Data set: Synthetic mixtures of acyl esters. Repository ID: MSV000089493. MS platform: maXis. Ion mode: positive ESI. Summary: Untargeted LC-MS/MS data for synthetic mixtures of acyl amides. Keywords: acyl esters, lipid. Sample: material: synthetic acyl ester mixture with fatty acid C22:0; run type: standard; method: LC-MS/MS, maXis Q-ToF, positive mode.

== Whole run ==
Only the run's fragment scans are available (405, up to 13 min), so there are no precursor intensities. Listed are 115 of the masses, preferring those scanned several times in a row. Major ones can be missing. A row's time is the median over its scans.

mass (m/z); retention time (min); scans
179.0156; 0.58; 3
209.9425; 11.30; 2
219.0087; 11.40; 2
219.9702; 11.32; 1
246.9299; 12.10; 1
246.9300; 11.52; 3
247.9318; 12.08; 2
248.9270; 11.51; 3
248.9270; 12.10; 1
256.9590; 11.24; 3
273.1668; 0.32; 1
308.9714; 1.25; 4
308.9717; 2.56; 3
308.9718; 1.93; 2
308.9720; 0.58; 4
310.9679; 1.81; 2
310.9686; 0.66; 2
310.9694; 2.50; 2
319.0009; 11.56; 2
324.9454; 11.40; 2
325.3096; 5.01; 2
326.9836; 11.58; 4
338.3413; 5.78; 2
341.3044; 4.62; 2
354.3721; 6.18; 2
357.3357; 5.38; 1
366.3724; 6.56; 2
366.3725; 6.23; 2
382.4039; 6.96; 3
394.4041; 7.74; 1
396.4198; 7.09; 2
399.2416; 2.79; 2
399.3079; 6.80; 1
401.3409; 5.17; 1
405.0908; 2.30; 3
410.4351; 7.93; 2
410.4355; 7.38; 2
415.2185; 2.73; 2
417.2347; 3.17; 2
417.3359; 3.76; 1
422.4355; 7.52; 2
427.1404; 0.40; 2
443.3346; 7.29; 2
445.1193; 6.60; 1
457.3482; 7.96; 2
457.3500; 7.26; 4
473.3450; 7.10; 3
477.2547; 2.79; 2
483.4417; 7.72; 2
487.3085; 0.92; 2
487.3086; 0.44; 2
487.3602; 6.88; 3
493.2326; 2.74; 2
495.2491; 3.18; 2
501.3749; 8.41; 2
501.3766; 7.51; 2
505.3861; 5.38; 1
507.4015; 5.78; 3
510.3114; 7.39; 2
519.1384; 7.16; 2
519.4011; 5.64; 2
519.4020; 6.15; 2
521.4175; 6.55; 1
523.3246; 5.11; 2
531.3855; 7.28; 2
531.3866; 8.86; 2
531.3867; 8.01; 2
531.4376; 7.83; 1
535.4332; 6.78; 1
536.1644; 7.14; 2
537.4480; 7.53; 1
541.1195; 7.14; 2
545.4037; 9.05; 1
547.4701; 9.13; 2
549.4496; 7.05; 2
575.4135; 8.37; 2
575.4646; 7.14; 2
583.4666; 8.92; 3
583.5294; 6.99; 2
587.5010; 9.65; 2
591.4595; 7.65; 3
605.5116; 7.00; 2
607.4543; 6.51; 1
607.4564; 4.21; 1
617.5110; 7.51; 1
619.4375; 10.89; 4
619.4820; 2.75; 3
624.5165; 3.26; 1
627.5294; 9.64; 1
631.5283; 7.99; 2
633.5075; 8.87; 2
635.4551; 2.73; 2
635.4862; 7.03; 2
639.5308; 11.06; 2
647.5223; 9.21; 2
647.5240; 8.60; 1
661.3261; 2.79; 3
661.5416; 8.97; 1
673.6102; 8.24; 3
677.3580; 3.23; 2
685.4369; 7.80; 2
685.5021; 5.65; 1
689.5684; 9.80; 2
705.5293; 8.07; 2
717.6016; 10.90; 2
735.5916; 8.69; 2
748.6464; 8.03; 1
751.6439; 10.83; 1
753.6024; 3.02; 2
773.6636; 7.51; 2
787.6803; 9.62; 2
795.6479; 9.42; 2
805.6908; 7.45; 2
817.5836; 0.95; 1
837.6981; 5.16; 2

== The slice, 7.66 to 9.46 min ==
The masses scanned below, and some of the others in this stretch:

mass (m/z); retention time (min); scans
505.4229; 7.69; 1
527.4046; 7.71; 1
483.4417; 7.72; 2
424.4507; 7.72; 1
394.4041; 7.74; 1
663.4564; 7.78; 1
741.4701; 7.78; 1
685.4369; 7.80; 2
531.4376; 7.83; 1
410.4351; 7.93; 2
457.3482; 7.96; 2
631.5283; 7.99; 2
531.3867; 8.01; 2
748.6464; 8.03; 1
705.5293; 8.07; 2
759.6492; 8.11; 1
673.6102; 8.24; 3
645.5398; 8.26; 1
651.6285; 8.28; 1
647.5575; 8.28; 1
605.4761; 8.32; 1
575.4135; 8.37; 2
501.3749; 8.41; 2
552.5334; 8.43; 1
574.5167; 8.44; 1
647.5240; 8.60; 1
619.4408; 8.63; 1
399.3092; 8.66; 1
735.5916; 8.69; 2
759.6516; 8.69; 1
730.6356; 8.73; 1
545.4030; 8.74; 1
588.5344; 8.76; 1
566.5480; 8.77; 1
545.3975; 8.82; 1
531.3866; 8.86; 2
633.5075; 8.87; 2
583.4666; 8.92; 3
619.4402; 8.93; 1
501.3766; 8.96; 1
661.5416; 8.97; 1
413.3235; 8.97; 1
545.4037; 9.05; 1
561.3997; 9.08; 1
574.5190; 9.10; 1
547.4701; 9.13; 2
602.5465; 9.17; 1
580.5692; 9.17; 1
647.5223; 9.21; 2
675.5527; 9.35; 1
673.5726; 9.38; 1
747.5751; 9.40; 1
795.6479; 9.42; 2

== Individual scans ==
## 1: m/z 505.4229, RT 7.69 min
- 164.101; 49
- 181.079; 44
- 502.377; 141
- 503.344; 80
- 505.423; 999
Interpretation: Ion formula probably C30H58NaO4+. A better scan would help confirm this.

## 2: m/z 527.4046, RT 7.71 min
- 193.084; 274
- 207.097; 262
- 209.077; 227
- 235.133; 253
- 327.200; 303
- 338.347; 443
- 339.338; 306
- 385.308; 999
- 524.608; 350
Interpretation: Ion formula probably C29H55N2O6+. A better scan would help confirm this. Confidence 0.72.
Annotated peaks:
- 385.308: C26H41O2+
- 235.133: C14H19O3+
- 209.077: C6H13N2O6+
- 207.097: C7H15N2O5+

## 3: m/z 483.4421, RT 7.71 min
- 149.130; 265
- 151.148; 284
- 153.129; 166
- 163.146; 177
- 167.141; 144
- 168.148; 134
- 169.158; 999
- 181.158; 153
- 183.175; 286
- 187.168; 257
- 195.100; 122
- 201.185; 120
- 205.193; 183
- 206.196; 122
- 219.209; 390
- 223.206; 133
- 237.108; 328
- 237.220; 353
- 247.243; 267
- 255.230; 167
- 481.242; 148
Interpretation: Ion formula probably C30H59O4+. A better scan would help confirm this.

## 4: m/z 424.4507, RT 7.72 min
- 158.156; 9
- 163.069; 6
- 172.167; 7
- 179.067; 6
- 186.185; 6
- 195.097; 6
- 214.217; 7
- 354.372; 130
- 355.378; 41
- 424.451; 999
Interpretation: Ion formula probably C28H58NO+. A better scan would help confirm this. Confidence 0.73.
Annotated peaks:
- 424.451: C28H58NO+ (precursor)
- 354.372: C23H48NO+ (C5H10 lost)
- 214.217: C13H28NO+
- 186.185: C11H24NO+

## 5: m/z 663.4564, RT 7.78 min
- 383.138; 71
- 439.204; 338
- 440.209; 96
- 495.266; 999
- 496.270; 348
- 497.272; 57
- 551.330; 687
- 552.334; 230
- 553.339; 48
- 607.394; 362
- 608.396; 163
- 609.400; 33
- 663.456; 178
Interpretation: [M+H]+ of Tris(2,4-di-tert-butylphenyl)phosphate (C42H63O4P); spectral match. CC(C)(C)c1ccc(OP(=O)(Oc2ccc(C(C)(C)C)cc2C(C)(C)C)Oc2ccc(C(C)(C)C)cc2C(C)(C)C)c(C(C)(C)C)c1.
Annotated peaks:
- 663.456: C42H64O4P+ (precursor)
- 495.266: C30H40O4P+ (C12H24 lost)
- 439.204: C26H32O4P+
- 383.138: C22H24O4P+

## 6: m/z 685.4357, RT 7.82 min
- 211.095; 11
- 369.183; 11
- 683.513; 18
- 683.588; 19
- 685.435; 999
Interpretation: Appears at about the same time as scan 5, and the two masses fit one molecule, C42H63O4P, as [M+H]+ there and [M+Na]+ here. That would make the ion C42H63NaO4P+.

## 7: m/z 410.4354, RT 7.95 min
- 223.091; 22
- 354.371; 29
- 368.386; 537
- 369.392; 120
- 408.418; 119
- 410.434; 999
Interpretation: The ion is C27H56NO+. Confidence 0.99.
Annotated peaks:
- 410.434: C27H56NO+ (precursor)
- 368.386: C24H50NO+ (C3H6 lost)
- 354.371: C23H48NO+ (C4H8 lost)
Candidates for C27H55NO [M+H]+, with the chance of each:
- 0.13 N-propyltetracosanamide, CCCCCCCCCCCCCCCCCCCCCCCC(=O)NCCC
- 0.87 none of these

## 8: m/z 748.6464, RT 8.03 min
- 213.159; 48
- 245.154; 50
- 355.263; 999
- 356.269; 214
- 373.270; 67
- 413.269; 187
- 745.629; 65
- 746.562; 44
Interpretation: Ion formula probably C46H86NO6+. Confidence 0.50.
Annotated peaks:
- 355.263: C24H35O2+

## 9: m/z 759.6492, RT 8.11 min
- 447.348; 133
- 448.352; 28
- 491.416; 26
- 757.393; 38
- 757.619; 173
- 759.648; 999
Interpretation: Ion formula probably C48H87O6+.

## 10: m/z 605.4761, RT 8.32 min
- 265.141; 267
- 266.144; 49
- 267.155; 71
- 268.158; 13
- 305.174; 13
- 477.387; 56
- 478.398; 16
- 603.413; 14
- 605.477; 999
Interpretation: Ion formula probably C35H66NaO6+.
Annotated peaks:
- 605.477: C35H66NaO6+ (precursor)
- 267.155: C13H24NaO4+
- 265.141: C13H22NaO4+

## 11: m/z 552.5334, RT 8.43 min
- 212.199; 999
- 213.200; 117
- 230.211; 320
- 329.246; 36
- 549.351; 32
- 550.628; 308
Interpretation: Ion formula probably C35H70NO3+. A better scan would help confirm this.

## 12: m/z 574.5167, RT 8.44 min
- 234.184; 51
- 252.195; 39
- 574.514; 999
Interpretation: Ion formula probably C35H69NNaO3+. Confidence 0.72. Class: Fatty Acyls. This ion alone may not settle the call.
Annotated peaks:
- 574.514: C35H69NNaO3+ (precursor)
- 252.195: C15H26NO2+
- 234.184: C13H25NNaO+

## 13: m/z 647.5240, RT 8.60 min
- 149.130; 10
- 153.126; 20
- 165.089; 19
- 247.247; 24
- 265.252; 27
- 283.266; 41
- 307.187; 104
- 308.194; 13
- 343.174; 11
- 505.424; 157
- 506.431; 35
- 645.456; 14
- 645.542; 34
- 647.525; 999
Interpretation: Ion formula probably C38H72NaO6+. A better scan would help confirm this. Confidence 0.50.
Annotated peaks:
- 647.525: C38H72NaO6+ (precursor)
- 307.187: C16H28NaO4+
- 265.252: C18H33O+
- 165.089: C8H14NaO2+
- 153.126: C10H17O+

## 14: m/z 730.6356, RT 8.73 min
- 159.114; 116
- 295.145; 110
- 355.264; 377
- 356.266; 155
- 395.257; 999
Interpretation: Ion formula probably C46H84NO5+. Confidence 0.64.
Annotated peaks:
- 395.257: C26H35O3+
- 355.264: C24H35O2+
Candidates for C46H83NO5 [M+H]+, with the chance of each:
- 0.11 CCCCCCCCCCCCCCCCCCCCCC(=O)NC1CCC2(C)C(C1)CC(O)C1C2CC(O)C2(C)C(C(C)CCC(=O)O)CCC12
- 0.89 none of these

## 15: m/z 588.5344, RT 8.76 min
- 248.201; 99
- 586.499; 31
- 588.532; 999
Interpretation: Ion formula probably C36H71NNaO3+. This ion alone may not settle the call. Confidence 0.87.
Annotated peaks:
- 588.532: C36H71NNaO3+ (precursor)
- 248.201: C16H26NO+

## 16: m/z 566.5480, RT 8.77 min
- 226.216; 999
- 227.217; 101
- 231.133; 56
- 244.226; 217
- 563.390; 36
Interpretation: Ion formula probably C36H72NO3+. A better scan would help confirm this. Confidence 0.74.
Annotated peaks:
- 244.226: C14H30NO2+
- 226.216: C14H28NO+

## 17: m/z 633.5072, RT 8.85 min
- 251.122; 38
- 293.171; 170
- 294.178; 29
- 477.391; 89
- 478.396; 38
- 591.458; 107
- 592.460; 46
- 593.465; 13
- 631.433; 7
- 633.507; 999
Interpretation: Ion formula probably C37H70NaO6+. A better scan would help confirm this. Confidence 0.84.
Annotated peaks:
- 633.507: C37H70NaO6+ (precursor)
- 591.458: C34H64NaO6+ (C3H6 lost)
- 293.171: C15H26NaO4+

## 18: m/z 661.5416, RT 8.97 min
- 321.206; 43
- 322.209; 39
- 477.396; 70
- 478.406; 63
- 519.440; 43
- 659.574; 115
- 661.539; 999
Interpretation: Ion formula probably C39H74NaO6+. A better scan would help confirm this.

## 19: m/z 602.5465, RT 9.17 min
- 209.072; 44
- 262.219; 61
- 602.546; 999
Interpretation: Ion formula probably C37H73NNaO3+. This ion alone may not settle the call.

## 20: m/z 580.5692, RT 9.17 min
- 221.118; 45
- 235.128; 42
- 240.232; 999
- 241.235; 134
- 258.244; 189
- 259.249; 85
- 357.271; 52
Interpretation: Ion formula probably C37H74NO3+. A better scan would help confirm this. Confidence 0.66.
Annotated peaks:
- 240.232: C15H30NO+

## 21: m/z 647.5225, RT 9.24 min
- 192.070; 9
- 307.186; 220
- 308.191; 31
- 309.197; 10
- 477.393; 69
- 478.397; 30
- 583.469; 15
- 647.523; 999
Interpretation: Ion formula probably C38H72NaO6+.
Annotated peaks:
- 647.523: C38H72NaO6+ (precursor)
- 477.393: C30H53O4+
- 307.186: C16H28NaO4+

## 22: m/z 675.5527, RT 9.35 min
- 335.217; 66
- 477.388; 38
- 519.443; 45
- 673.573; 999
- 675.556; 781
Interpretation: Likely inorganic or metal-containing ion. Confidence 0.65.

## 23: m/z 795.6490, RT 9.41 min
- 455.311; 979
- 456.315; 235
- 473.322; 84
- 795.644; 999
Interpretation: Ion formula probably C49H88NaO6+.
Annotated peaks:
- 795.644: C49H88NaO6+ (precursor)
- 473.322: C27H46NaO5+
- 455.311: C27H44NaO4+

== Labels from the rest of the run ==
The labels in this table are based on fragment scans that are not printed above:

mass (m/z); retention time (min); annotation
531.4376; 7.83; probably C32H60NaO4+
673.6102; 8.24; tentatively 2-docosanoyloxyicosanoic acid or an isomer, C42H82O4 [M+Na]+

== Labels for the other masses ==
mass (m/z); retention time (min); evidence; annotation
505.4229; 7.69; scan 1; tentatively C30H58NaO4+
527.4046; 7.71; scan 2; tentatively C29H55N2O6+
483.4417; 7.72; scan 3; tentatively C30H59O4+
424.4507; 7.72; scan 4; tentatively C28H58NO+
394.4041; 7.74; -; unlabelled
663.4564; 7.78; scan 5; putatively Tris(2,4-di-tert-butylphenyl)phosphate, C42H63O4P [M+H]+, usually a lab contaminant
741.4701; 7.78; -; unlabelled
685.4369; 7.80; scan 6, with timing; probably [M+Na]+ of the molecule that gives 663.4564 (putatively Tris(2,4-di-tert-butylphenyl)phosphate), usually a lab contaminant
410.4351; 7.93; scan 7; C27H56NO+
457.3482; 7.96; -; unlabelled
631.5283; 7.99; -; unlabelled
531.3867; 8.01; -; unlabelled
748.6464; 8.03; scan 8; tentatively C46H86NO6+
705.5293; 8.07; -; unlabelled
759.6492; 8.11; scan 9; tentatively C48H87O6+
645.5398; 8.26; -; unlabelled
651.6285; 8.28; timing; probably [M+H]+ of the molecule that gives 673.6102 (tentatively 2-docosanoyloxyicosanoic acid or an isomer)
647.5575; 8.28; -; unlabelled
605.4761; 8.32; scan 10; tentatively C35H66NaO6+
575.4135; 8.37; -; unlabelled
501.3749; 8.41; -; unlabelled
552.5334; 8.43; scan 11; tentatively C35H70NO3+
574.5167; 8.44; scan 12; tentatively C35H69NNaO3+
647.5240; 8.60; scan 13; tentatively C38H72NaO6+
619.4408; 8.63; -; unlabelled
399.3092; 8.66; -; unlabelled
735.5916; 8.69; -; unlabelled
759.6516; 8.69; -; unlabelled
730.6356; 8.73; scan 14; tentatively C46H84NO5+
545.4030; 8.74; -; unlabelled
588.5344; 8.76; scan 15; tentatively C36H71NNaO3+
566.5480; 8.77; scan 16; tentatively C36H72NO3+
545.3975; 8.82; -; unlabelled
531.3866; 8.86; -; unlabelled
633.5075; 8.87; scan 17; tentatively C37H70NaO6+
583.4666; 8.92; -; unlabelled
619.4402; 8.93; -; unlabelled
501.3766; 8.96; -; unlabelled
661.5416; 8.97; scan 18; tentatively C39H74NaO6+
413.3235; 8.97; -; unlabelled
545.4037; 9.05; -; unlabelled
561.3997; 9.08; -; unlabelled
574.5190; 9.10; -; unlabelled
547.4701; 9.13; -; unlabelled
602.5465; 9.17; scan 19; tentatively C37H73NNaO3+
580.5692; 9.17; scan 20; tentatively C37H74NO3+
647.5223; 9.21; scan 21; tentatively C38H72NaO6+
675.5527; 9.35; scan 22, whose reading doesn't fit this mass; unlabelled
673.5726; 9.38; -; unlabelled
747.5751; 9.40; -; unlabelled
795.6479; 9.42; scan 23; tentatively C49H88NaO6+

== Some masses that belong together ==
- At 7.78 min, 2 masses probably come from one molecule, putatively Tris(2,4-di-tert-butylphenyl)phosphate (C42H63O4P), usually a lab contaminant: 663.4564 [M+H]+ and 685.4369 [M+Na]+.
- At 8.24 min, 2 masses probably come from one molecule, tentatively 2-docosanoyloxyicosanoic acid or an isomer (C42H82O4): 673.6102 [M+Na]+ and 651.6285 [M+H]+.